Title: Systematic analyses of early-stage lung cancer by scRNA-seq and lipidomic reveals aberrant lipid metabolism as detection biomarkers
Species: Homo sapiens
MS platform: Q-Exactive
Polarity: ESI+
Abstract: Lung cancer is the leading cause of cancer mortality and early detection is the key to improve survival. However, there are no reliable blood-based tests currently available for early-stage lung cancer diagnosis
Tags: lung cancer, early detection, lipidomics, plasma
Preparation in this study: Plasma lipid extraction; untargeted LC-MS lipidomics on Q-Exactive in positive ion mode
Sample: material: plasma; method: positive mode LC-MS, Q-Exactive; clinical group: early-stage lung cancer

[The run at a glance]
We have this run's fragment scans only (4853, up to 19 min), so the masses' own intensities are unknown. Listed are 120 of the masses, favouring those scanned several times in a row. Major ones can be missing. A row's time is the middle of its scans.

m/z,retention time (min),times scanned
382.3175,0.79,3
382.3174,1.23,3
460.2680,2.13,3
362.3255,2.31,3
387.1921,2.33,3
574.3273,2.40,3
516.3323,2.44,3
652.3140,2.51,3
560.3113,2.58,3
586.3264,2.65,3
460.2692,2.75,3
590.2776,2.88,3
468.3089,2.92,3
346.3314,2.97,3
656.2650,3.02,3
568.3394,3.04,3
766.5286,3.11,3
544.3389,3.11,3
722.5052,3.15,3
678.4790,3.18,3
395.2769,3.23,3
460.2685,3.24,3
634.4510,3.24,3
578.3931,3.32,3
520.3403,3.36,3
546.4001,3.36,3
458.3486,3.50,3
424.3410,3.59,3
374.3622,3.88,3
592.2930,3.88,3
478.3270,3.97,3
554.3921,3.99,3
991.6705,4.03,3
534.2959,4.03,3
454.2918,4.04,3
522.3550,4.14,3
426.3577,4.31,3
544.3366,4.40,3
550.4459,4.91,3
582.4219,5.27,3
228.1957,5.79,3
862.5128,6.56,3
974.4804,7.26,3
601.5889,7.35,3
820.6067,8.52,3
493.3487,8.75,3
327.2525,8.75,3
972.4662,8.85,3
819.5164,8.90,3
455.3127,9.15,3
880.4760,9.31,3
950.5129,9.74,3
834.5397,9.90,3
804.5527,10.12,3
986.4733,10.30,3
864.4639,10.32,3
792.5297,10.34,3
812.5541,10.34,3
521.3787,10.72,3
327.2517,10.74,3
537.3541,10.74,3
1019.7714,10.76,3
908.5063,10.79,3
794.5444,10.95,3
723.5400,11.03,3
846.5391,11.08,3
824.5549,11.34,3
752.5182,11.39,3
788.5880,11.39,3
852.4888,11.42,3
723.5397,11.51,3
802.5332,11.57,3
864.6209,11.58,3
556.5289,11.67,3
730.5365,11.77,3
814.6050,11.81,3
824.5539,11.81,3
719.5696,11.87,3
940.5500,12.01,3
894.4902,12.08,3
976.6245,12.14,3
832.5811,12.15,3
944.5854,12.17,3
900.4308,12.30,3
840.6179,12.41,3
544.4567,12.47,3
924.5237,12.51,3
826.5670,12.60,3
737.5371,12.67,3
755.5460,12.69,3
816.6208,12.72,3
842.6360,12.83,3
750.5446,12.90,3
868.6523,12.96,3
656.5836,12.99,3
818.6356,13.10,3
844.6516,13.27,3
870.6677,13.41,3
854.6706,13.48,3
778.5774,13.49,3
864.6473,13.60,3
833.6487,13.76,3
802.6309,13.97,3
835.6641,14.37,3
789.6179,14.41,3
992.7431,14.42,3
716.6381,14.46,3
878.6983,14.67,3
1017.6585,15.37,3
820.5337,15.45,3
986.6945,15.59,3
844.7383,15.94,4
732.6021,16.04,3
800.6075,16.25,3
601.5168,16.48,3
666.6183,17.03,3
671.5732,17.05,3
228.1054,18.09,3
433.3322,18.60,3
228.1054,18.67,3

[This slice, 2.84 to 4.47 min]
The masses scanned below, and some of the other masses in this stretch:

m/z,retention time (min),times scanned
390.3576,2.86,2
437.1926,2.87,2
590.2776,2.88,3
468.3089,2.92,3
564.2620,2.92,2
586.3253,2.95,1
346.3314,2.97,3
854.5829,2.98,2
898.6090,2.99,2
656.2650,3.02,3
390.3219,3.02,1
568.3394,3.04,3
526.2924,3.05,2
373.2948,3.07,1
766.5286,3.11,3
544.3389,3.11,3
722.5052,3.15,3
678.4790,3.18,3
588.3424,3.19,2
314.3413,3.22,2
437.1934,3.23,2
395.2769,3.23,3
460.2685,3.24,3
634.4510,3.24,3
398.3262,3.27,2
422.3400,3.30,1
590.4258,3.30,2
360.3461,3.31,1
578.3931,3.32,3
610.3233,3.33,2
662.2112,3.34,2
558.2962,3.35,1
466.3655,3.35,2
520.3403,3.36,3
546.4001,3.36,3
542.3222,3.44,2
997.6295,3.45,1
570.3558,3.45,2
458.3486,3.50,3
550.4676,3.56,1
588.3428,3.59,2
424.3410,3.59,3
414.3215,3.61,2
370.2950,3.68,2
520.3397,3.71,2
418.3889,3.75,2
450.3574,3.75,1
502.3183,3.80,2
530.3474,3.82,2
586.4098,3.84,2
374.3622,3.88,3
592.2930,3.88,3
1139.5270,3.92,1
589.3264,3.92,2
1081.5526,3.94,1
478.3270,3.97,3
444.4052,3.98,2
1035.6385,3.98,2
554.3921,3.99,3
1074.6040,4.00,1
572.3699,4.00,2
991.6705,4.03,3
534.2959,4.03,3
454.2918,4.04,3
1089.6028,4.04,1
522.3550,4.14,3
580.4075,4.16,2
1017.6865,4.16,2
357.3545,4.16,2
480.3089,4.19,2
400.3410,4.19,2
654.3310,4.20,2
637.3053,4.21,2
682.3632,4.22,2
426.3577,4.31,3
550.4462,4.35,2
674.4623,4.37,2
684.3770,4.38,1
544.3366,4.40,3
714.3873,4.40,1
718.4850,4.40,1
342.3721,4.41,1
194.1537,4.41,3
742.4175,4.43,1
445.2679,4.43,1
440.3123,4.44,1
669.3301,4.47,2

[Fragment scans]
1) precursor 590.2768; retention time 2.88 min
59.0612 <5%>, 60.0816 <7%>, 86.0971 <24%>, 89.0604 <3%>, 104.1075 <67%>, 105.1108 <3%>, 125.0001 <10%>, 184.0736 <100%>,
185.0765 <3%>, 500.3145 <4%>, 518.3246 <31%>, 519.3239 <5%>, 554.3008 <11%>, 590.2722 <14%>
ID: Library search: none. Formula: undetermined. Mass differences fit HCl to 554.3008. By mass alone: 104.1075 C5H14NO+, 86.0971 C5H12N+, 60.0816 C3H10N+. Possible markers: 104.1075 (choline).

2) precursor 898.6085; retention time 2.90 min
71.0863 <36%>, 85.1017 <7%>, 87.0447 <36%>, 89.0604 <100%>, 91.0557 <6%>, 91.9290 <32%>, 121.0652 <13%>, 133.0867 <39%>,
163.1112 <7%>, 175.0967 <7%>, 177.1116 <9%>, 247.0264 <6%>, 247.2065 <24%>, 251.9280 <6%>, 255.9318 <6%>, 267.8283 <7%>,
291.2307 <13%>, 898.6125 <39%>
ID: [M+NH4]+ of C45H84O16; a weak lead is CCCCCCCCCc1ccc(OCCOCCOCCOCCOCCOCCOCCOCCOCCOCCOCCOCCOCCOCCOCCO)cc1 or something close to it. (p = 0.52). Likely class: Phenol ethers.
Structure candidates for C45H84O16 [M+NH4]+, most likely first: 38% CCCCCCCCCc1ccc(OCCOCCOCCOCCOCCOCCOCCOCCOCCOCCOCCOCCOCCOCCOCCO)cc1 | 6% CCCCCCCCCc1ccccc1OCCOCCOCCOCCOCCOCCOCCOCCOCCOCCOCCOCCOCCOCCOCCO | 4% CCC(C)CCC(CC)c1ccc(OCCOCCOCCOCCOCCOCCOCCOCCOCCOCCOCCOCCOCCOCCOCCO)cc1 | 4% CCCCCCC(C)(C)c1ccc(OCCOCCOCCOCCOCCOCCOCCOCCOCCOCCOCCOCCOCCOCCOCCO)cc1 | 3% CCCCCC(C)(CC)c1ccc(OCCOCCOCCOCCOCCOCCOCCOCCOCCOCCOCCOCCOCCOCCOCCO)cc1 | 45% not listed
Peaks: 71.0863 = C5H11+ | 85.1017 = C6H13+ | 87.0447 = C4H7O2+ | 89.0604 = C4H9O2+ | 91.0557 = C7H7+ | 121.0652 = C8H9O+ | 133.0867 = C6H13O3+ | 175.0967 = C8H15O4+ | 247.0264 = C12H7O6+ | 247.2065 = C17H27O+ | 898.6125 = precursor

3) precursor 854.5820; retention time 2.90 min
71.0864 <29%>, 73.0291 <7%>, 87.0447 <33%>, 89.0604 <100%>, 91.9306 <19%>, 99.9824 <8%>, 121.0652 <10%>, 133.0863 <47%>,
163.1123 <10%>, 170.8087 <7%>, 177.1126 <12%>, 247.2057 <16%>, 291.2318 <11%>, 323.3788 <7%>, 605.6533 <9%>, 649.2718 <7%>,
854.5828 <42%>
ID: [M+NH4]+ of C43H80O15; a weak lead is CCCCCCCCCc1ccc(OCCOCCOCCOCCOCCOCCOCCOCCOCCOCCOCCOCCOCCOCCO)cc1 or something close to it. (p = 0.52).
Structure candidates for C43H80O15 [M+NH4]+, most likely first: 33% CCCCCCCCCc1ccc(OCCOCCOCCOCCOCCOCCOCCOCCOCCOCCOCCOCCOCCOCCO)cc1 | 6% CCC(C)CCC(CC)c1ccc(OCCOCCOCCOCCOCCOCCOCCOCCOCCOCCOCCOCCOCCOCCO)cc1 | 4% CCCCCCC(C)(C)c1ccc(OCCOCCOCCOCCOCCOCCOCCOCCOCCOCCOCCOCCOCCOCCO)cc1 | 57% not listed
Peaks: 71.0864 = C5H11+ | 73.0291 = C3H5O2+ | 87.0447 = C4H7O2+ | 89.0604 = C4H9O2+ | 121.0652 = C8H9O+ | 133.0863 = C6H13O3+ | 163.1123 = C11H15O+ | 177.1126 = C8H17O4+ | 247.2057 = C17H27O+ | 291.2318 = C19H31O2+ | 854.5828 = precursor

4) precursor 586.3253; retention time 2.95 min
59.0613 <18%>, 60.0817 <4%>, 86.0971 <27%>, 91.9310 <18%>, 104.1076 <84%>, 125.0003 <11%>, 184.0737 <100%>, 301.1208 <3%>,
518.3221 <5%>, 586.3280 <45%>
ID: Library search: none. Formula: undetermined. By mass alone: 104.1076 C5H14NO+, 86.0971 C5H12N+, 59.0613 C2H7N2+. Possible markers: 104.1076 (choline).

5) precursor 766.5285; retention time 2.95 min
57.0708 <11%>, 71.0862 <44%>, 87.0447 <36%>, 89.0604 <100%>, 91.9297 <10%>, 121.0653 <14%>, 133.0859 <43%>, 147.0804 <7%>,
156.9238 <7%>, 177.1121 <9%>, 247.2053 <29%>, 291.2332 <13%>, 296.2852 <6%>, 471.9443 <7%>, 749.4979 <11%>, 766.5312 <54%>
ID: [M+NH4]+ of C39H72O13; a weak lead is CCCCCCCCCc1ccc(OCCOCCOCCOCCOCCOCCOCCOCCOCCOCCOCCOCCO)cc1 or something close to it. (p = 0.53). Likely class: Phenol ethers.
Structure candidates for C39H72O13 [M+NH4]+, most likely first: 34% CCCCCCCCCc1ccc(OCCOCCOCCOCCOCCOCCOCCOCCOCCOCCOCCOCCO)cc1 | 10% CCCCCCC(C)(C)c1ccc(OCCOCCOCCOCCOCCOCCOCCOCCOCCOCCOCCOCCO)cc1 | 6% CCC(C)CCC(CC)c1ccc(OCCOCCOCCOCCOCCOCCOCCOCCOCCOCCOCCOCCO)cc1 | 3% CCCCC(CCCC)c1ccc(OCCOCCOCCOCCOCCOCCOCCOCCOCCOCCOCCOCCO)cc1 | 47% not listed
Peaks: 57.0708 = C4H9+ | 71.0862 = C5H11+ | 87.0447 = C4H7O2+ | 89.0604 = C4H9O2+ | 121.0653 = C8H9O+ | 133.0859 = C6H13O3+ | 147.0804 = C10H11O+ | 177.1121 = C8H17O4+ | 247.2053 = C17H27O+ | 291.2332 = C19H31O2+ | 766.5312 = precursor

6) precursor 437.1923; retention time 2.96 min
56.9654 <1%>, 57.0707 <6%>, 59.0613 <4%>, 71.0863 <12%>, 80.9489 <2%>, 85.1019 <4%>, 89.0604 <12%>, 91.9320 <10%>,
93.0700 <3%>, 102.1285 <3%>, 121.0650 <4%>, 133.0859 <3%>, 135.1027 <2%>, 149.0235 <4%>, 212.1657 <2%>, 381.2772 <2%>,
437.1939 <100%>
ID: Tentative composition C24H30NaO6+. (p = 0.66).
Structure candidates for C24H30O6 [M+Na]+, most likely first: 23% Eplerenone, COC(=O)C1CC2=CC(=O)CCC2(C)C23OC2CC2(C)C(CCC24CCC(=O)O4)C13 | 4% CC(=O)OCC(=O)C1(O)C(C)CC2C3CCC4=CC(=O)C=CC4(C)C3C(=O)CC21C | 73% not listed
Peaks: 57.0707 = C4H9+ | 71.0863 = C5H11+ | 85.1019 = C6H13+ | 93.0700 = C7H9+ | 121.0650 = C8H9O+ | 135.1027 = C6H15O3+ | 149.0235 = C8H5O3+ | 437.1939 = precursor

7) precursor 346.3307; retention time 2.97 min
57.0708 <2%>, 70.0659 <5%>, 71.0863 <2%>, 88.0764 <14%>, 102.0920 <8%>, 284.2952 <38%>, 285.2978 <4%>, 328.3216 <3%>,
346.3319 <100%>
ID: [M+H]+ of C20H43NO3; a weak lead is 2-[2-(2-hydroxyethoxy)ethyl-tetradecylamino]ethanol, CCCCCCCCCCCCCCN(CCO)CCOCCO or something close to it. (p = 0.54).
Peaks: 57.0708 = C4H9+ | 70.0659 = C4H8N+ | 71.0863 = C5H11+ | 88.0764 = C4H10NO+ | 102.0920 = C5H12NO+ | 284.2952 = C18H38NO+ | 328.3216 = C20H42NO2+ | 346.3319 = precursor

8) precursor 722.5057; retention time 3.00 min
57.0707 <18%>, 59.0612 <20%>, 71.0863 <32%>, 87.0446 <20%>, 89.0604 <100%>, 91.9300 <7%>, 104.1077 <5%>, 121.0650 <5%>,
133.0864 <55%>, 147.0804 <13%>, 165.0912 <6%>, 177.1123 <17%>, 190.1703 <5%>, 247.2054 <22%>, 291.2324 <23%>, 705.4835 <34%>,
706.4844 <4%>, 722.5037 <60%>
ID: [M+NH4]+ of C37H68O12; a weak lead is CCCCCCCCCc1ccc(OCCOCCOCCOCCOCCOCCOCCOCCOCCOCCOCCO)cc1 or something close to it. (p = 0.53). Likely class: Phenol ethers.
Structure candidates for C37H68O12 [M+NH4]+, most likely first: 35% CCCCCCCCCc1ccc(OCCOCCOCCOCCOCCOCCOCCOCCOCCOCCOCCO)cc1 | 11% CCCCCCC(C)(C)c1ccc(OCCOCCOCCOCCOCCOCCOCCOCCOCCOCCOCCO)cc1 | 7% CCC(C)CCC(CC)c1ccc(OCCOCCOCCOCCOCCOCCOCCOCCOCCOCCOCCO)cc1 | 47% not listed
Peaks: 57.0707 = C4H9+ | 71.0863 = C5H11+ | 87.0446 = C4H7O2+ | 89.0604 = C4H9O2+ | 121.0650 = C8H9O+ | 133.0864 = C6H13O3+ | 147.0804 = C10H11O+ | 165.0912 = C10H13O2+ | 177.1123 = C8H17O4+ | 247.2054 = C17H27O+ | 291.2324 = C19H31O2+ | 705.4835 = C37H69O12+ | 722.5037 = precursor

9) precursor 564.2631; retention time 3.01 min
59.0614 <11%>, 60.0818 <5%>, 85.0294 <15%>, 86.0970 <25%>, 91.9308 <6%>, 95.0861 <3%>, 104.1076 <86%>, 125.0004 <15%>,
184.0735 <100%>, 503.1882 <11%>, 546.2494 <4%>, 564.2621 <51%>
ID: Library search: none. Formula: undetermined. By mass alone: 104.1076 C5H14NO+, 86.0970 C5H12N+, 85.0294 C4H5O2+, 59.0614 C2H7N2+. Possible markers: 104.1076 (choline).

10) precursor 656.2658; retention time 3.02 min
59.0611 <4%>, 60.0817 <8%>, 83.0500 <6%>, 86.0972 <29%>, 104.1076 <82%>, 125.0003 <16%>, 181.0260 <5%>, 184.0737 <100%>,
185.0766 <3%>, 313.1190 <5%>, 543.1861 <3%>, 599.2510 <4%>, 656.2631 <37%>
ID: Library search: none. Formula: undetermined. By mass alone: 104.1076 C5H14NO+, 86.0972 C5H12N+, 60.0817 C3H10N+. Possible markers: 104.1076 (choline).

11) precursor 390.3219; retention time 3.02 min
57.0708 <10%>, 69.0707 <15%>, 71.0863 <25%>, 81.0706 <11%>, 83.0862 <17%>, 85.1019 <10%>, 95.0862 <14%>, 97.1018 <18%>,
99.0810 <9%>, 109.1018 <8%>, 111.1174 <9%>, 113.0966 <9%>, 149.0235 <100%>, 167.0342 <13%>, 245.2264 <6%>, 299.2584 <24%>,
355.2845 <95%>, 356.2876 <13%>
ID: Ion C21H44NO5+, likely [M+NH4]+ of C21H40O5; structure open. (p = 0.99).
Peaks: 57.0708 = C4H9+ | 69.0707 = C5H9+ | 71.0863 = C5H11+ | 81.0706 = C6H9+ | 83.0862 = C6H11+ | 85.1019 = C6H13+ | 95.0862 = C7H11+ | 97.1018 = C7H13+ | 99.0810 = C6H11O+ | 109.1018 = C8H13+ | 111.1174 = C8H15+ | 113.0966 = C7H13O+ | 245.2264 = C18H29+ | 299.2584 = C18H35O3+ | 355.2845 = C21H39O4+

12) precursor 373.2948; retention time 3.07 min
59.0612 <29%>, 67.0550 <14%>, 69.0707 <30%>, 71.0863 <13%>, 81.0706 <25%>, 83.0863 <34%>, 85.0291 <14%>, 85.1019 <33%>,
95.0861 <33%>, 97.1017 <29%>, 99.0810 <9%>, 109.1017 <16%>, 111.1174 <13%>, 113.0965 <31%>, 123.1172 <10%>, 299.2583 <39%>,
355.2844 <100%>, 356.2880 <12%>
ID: Appears at about the same time as scan 11, and the two masses fit one molecule, C21H40O5, as [M+NH4]+ there and [M+H]+ here. Tentatively the lipid MG 18:1;O (C21H40O5, [M+H]+). (p = 0.76).
Peaks: 67.0550 = C5H7+ | 69.0707 = C5H9+ | 71.0863 = C5H11+ | 81.0706 = C6H9+ | 83.0863 = C6H11+ | 85.0291 = C4H5O2+ | 85.1019 = C6H13+ | 95.0861 = C7H11+ | 97.1017 = C7H13+ | 99.0810 = C6H11O+ | 109.1017 = C8H13+ | 111.1174 = C8H15+ | 113.0965 = C7H13O+ | 123.1172 = C9H15+ | 299.2583 = C18H35O3+ | 355.2844 = C21H39O4+

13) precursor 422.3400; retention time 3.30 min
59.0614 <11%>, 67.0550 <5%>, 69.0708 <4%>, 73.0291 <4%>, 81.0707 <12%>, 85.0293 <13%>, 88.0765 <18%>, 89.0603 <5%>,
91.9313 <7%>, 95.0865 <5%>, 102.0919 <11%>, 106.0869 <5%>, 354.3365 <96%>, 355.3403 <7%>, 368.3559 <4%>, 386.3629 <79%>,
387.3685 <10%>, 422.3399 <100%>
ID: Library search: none. Formula: undetermined. By mass alone: 95.0865 C7H11+, 88.0765 C4H10NO+, 85.0293 C4H5O2+, 81.0707 C6H9+, 59.0614 C2H7N2+.

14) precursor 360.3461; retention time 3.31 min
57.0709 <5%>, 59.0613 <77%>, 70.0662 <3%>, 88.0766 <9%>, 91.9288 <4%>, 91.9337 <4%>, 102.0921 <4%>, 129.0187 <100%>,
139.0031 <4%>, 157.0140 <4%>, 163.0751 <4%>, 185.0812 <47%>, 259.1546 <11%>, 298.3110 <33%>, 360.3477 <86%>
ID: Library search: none. Formula: undetermined. By mass alone: 88.0766 C4H10NO+, 59.0613 C2H7N2+.

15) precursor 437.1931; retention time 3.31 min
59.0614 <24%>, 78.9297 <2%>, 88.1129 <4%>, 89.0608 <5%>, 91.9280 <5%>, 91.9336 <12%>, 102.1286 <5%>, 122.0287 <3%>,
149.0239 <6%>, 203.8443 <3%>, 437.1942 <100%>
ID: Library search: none. Formula: undetermined. By mass alone: 102.1286 C6H16N+, 89.0608 C4H9O2+, 88.1129 C5H14N+, 59.0614 C2H7N2+. Possible markers: 89.0608 (polyethylene glycol unit).

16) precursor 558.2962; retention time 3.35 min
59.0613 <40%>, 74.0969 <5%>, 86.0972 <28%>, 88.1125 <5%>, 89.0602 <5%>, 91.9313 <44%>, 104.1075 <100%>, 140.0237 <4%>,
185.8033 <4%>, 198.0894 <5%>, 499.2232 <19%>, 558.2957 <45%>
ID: Tentative composition C26H50KNO7P+. This ion alone may not settle the call. (p = 0.62).
Peaks: 74.0969 = C4H12N+ | 86.0972 = C5H12N+ | 88.1125 = C5H14N+ | 104.1075 = C5H14NO+ | 499.2232 = C23H41KO7P+ | 558.2957 = precursor

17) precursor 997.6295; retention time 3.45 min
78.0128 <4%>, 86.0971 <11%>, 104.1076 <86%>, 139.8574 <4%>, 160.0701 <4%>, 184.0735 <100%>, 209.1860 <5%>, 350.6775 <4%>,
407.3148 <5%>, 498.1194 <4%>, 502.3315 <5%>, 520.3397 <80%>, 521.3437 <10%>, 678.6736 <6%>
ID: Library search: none. Formula: undetermined. By mass alone: 104.1076 C5H14NO+, 86.0971 C5H12N+. Possible markers: 104.1076 (choline).

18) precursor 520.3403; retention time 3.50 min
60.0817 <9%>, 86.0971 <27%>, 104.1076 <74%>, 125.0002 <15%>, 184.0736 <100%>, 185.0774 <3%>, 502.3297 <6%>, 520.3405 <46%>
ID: [M+H]+ of LPC 18:2, C26H50NO7P (rule-based lipid annotation). The chain is known only by its carbons and double bonds.
Peaks: 60.0817 = C3H10N+ | 86.0971 = C5H12N+ | 104.1076 = C5H14NO+ | 125.0002 = C2H6O4P+ | 184.0736 = C5H15NO4P+ | 502.3297 = C26H49NO6P+ | 520.3405 = precursor

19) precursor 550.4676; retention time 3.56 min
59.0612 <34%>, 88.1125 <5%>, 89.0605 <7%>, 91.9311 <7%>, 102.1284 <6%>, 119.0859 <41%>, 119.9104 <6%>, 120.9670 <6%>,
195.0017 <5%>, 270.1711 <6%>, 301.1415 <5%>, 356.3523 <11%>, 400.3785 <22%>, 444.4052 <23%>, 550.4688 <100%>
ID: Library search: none. Formula: undetermined. By mass alone: 119.0859 C9H11+, 102.1284 C6H16N+, 89.0605 C4H9O2+, 88.1125 C5H14N+, 59.0612 C2H7N2+. Possible markers: 89.0605 (polyethylene glycol unit).

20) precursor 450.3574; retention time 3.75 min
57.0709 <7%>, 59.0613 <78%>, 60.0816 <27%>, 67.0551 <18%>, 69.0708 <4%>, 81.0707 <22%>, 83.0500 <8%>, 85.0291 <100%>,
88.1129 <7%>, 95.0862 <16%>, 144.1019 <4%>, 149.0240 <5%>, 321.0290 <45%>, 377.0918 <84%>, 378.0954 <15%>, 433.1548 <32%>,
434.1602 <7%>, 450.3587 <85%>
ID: The ion is C27H48NO4+.

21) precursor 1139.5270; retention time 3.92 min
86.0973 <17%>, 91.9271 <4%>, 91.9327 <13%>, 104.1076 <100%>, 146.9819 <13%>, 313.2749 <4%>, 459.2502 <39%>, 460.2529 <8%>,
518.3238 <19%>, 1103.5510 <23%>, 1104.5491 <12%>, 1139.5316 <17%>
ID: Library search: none. Formula: undetermined. Mass differences fit HCl to 1103.5510. By mass alone: 104.1076 C5H14NO+, 86.0973 C5H12N+. Possible markers: 104.1076 (choline).

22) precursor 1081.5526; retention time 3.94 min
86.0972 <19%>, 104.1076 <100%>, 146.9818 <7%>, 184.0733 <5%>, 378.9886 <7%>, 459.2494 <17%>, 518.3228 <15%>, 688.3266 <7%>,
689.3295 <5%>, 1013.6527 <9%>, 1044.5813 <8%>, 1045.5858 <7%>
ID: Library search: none. Formula: undetermined. By mass alone: 104.1076 C5H14NO+, 86.0972 C5H12N+. Possible markers: 104.1076 (choline).

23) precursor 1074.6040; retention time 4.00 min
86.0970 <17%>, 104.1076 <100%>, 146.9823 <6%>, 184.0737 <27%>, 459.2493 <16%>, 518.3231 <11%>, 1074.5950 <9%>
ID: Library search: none. Formula: undetermined. By mass alone: 104.1076 C5H14NO+, 86.0970 C5H12N+. Possible markers: 104.1076 (choline).

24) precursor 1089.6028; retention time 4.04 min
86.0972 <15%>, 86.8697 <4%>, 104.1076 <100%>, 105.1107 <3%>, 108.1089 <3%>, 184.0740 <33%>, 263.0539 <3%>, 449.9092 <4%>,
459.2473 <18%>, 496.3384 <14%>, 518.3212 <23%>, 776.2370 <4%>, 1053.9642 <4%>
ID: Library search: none. Formula: undetermined. By mass alone: 104.1076 C5H14NO+, 86.0972 C5H12N+. Possible markers: 104.1076 (choline).

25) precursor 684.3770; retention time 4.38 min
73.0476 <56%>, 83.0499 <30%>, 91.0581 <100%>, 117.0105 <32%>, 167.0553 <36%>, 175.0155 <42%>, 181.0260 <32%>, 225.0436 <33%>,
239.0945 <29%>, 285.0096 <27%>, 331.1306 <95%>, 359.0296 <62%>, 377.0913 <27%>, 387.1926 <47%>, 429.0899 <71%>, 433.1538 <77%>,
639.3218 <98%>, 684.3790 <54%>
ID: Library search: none. Formula: undetermined. Mass differences fit C2H7N to 639.3218.

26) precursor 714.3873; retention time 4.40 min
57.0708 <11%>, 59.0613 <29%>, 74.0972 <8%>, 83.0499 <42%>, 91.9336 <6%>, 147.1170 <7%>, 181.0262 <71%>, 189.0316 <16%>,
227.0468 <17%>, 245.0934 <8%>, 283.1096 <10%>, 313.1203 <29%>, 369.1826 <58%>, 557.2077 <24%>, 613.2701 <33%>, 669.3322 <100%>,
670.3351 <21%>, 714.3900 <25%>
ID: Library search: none. Formula: undetermined. Mass differences fit C2H7N to 669.3322. By mass alone: 74.0972 C4H12N+, 59.0613 C2H7N2+, 57.0708 C4H9+.

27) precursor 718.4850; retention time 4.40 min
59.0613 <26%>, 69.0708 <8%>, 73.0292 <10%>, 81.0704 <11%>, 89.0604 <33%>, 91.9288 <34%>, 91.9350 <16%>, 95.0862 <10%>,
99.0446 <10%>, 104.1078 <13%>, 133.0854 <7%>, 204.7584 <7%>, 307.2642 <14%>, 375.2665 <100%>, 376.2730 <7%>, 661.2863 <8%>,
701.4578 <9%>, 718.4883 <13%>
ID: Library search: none. Formula: undetermined. By mass alone: 104.1078 C5H14NO+, 95.0862 C7H11+, 89.0604 C4H9O2+, 81.0704 C6H9+, 73.0292 C3H5O2+, 69.0708 C5H9+, 59.0613 C2H7N2+. Possible markers: 89.0604 (polyethylene glycol unit).

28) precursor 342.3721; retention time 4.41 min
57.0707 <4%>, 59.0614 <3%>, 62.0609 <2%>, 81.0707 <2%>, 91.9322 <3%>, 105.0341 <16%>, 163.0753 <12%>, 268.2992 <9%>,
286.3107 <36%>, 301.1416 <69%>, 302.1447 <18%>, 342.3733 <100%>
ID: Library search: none. Formula: undetermined. Mass differences fit C4H8 to 286.3107. By mass alone: 57.0707 C4H9+.

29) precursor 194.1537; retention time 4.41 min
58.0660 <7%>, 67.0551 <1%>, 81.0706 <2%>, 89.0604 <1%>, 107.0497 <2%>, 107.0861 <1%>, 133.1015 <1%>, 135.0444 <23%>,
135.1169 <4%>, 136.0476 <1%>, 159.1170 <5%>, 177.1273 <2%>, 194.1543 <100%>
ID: Ion C12H20NO+, likely [M+H]+ of C12H19NO; structure open.

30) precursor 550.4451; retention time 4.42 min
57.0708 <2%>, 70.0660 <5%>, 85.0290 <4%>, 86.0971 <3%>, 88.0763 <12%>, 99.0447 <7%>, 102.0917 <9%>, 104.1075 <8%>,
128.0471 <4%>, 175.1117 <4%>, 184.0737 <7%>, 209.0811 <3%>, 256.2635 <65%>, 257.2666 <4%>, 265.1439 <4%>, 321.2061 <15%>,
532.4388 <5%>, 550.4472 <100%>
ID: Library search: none. Formula candidates: C33H60NO5+ 0.76. If C33H60NO5+: assigned product ions: 532.4388 C33H58NO4+, 321.2061 C19H29O4+, 265.1439 C15H21O4+, 256.2635 C16H34NO+, 175.1117 C12H15O+, 99.0447 C5H7O2+, 85.0290 C4H5O2+.

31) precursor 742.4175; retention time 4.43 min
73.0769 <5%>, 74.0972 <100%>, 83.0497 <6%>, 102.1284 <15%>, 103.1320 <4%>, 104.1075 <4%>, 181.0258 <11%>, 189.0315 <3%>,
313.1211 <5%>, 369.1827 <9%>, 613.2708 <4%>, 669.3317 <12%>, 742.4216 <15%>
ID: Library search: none. Formula: undetermined. By mass alone: 102.1284 C6H16N+, 74.0972 C4H12N+, 73.0769 C3H9N2+.

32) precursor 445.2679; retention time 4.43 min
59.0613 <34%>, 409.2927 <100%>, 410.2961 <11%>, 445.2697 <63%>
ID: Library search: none. Formula: undetermined. Mass differences fit HCl to 409.2927. By mass alone: 59.0613 C2H7N2+.

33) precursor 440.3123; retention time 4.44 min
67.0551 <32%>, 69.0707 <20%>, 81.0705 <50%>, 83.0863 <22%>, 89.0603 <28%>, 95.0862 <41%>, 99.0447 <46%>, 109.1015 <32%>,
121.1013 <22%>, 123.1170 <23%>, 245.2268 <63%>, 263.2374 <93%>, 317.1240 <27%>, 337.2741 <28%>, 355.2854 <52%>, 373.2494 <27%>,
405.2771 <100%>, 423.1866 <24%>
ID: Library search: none. Formula candidates: C23H42N3O5+ 0.67; C21H47NO6P+ 0.31. If right, neutral C23H41N3O5, [M+H]+. If C23H42N3O5+: fragment formulas: 405.2771 C23H37N2O4+, 373.2494 C22H33N2O3+, 355.2854 C21H39O4+, 263.2374 C18H31O+, 245.2268 C18H29+, 123.1170 C9H15+, 121.1013 C9H13+, 109.1015 C8H13+, 99.0447 C5H7O2+, 95.0862 C7H11+, 83.0863 C6H11+, 81.0705 C6H9+, 69.0707 C5H9+, 67.0551 C5H7+. Mass differences fit H2O + NH3 to 405.2771.

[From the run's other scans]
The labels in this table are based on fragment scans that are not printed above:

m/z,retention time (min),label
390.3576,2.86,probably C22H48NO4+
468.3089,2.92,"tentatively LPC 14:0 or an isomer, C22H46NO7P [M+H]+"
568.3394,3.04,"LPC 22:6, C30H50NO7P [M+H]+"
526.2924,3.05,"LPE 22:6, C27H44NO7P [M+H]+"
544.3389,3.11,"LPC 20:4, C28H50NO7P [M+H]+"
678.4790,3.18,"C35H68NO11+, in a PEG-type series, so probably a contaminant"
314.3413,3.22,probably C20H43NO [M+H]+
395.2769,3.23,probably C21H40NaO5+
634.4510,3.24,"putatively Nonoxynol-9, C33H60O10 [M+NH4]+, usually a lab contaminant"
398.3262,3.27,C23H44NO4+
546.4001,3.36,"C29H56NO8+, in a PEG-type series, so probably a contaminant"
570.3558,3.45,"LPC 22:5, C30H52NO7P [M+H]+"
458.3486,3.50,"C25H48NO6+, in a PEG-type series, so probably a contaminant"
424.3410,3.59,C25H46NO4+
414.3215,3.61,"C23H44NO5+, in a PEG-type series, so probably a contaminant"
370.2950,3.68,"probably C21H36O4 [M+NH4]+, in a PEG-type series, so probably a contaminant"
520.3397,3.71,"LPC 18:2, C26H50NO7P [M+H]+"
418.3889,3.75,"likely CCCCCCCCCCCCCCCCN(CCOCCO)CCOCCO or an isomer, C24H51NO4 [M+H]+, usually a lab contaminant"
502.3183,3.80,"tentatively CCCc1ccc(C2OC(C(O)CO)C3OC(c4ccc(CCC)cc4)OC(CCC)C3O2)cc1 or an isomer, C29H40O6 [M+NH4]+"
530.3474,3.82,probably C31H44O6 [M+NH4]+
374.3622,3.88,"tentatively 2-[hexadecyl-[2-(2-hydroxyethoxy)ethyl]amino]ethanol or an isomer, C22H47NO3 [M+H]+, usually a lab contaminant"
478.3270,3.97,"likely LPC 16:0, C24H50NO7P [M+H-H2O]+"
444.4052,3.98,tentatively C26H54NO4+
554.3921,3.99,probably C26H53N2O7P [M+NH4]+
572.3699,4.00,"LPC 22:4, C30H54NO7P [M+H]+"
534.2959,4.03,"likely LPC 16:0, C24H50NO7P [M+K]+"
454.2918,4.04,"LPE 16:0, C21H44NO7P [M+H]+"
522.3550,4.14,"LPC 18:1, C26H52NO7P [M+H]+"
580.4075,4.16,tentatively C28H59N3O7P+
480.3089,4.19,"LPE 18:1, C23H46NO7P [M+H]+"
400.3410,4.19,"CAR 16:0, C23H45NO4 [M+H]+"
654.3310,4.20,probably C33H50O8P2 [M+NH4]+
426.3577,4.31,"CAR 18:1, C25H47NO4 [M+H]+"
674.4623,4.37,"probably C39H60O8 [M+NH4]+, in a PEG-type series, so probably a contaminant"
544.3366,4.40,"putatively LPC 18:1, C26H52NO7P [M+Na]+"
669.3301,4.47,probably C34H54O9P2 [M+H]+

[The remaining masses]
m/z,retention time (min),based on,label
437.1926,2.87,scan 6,tentatively C24H30NaO6+
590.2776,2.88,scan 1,no label
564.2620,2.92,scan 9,no label
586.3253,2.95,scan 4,no label
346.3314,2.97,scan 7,"tentatively 2-[2-(2-hydroxyethoxy)ethyl-tetradecylamino]ethanol or an isomer, C20H43NO3 [M+H]+, usually a lab contaminant"
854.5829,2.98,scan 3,"tentatively CCCCCCCCCc1ccc(OCCOCCOCCOCCOCCOCCOCCOCCOCCOCCOCCOCCOCCOCCO)cc1 or an isomer, C43H80O15 [M+NH4]+, usually a lab contaminant"
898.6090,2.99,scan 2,"tentatively CCCCCCCCCc1ccc(OCCOCCOCCOCCOCCOCCOCCOCCOCCOCCOCCOCCOCCOCCOCCO)cc1 or an isomer, C45H84O16 [M+NH4]+, usually a lab contaminant"
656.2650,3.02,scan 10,no label
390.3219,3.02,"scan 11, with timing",probably [M+NH4]+ of the molecule that gives 373.2948 (tentatively MG 18:1;O)
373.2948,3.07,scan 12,"tentatively MG 18:1;O, C21H40O5 [M+H]+"
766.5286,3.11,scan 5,"tentatively CCCCCCCCCc1ccc(OCCOCCOCCOCCOCCOCCOCCOCCOCCOCCOCCOCCO)cc1 or an isomer, C39H72O13 [M+NH4]+, usually a lab contaminant"
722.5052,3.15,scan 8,"tentatively CCCCCCCCCc1ccc(OCCOCCOCCOCCOCCOCCOCCOCCOCCOCCOCCO)cc1 or an isomer, C37H68O12 [M+NH4]+, usually a lab contaminant"
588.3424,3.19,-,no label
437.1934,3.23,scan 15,no label
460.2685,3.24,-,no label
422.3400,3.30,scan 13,no label
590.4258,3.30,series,"likely an ethoxylated polymer, in a series 44.026 Da apart in neutral mass"
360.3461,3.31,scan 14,no label
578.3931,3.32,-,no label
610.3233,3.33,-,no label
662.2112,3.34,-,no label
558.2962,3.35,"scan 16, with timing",probably [M+K]+ of the molecule that gives 520.3403 (LPC 18:2)
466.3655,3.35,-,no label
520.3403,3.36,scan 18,"LPC 18:2, C26H50NO7P [M+H]+"
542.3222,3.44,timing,probably [M+Na]+ of the molecule that gives 520.3403 (LPC 18:2)
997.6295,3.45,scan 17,no label
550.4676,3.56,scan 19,no label
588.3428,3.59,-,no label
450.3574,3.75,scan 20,probably C27H48NO4+
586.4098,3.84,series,"likely an ethoxylated polymer, in a series 44.026 Da apart in neutral mass"
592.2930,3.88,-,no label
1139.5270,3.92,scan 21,no label
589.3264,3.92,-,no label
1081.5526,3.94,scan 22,no label
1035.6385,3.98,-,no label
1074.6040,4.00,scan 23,no label
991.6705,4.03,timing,probably [2M+H]+ of the molecule that gives 534.2959 (likely LPC 16:0)
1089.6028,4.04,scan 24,no label
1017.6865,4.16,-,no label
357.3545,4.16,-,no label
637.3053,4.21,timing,probably [M+H]+ of the molecule that gives 654.3310 (C33H50O8P2)
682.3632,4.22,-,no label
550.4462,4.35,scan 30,no label
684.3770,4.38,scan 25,no label
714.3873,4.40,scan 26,no label
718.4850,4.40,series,"likely an ethoxylated polymer, in a series 44.026 Da apart in neutral mass"
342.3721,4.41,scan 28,no label
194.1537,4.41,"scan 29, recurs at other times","probably C12H19NO [M+H]+ (perhaps background, or a peak's tail)"
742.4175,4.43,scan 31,no label
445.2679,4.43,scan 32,no label
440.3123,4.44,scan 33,no label

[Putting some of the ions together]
- At 3.07 min, 2 masses probably come from one molecule, tentatively MG 18:1;O (C21H40O5): 373.2948 [M+H]+ and 390.3219 [M+NH4]+.
- At 3.36 min, 3 masses probably come from one molecule, LPC 18:2 (C26H50NO7P): 520.3403 [M+H]+, 542.3222 [M+Na]+ and 558.2962 [M+K]+.
- At 4.03 min, 2 masses probably come from one molecule, likely LPC 16:0 (C24H50NO7P): 534.2959 [M+K]+ and 991.6705 [2M+H]+.
- At 4.20 min, 2 masses probably come from one molecule, C33H50O8P2: 654.3310 [M+NH4]+ and 637.3053 [M+H]+.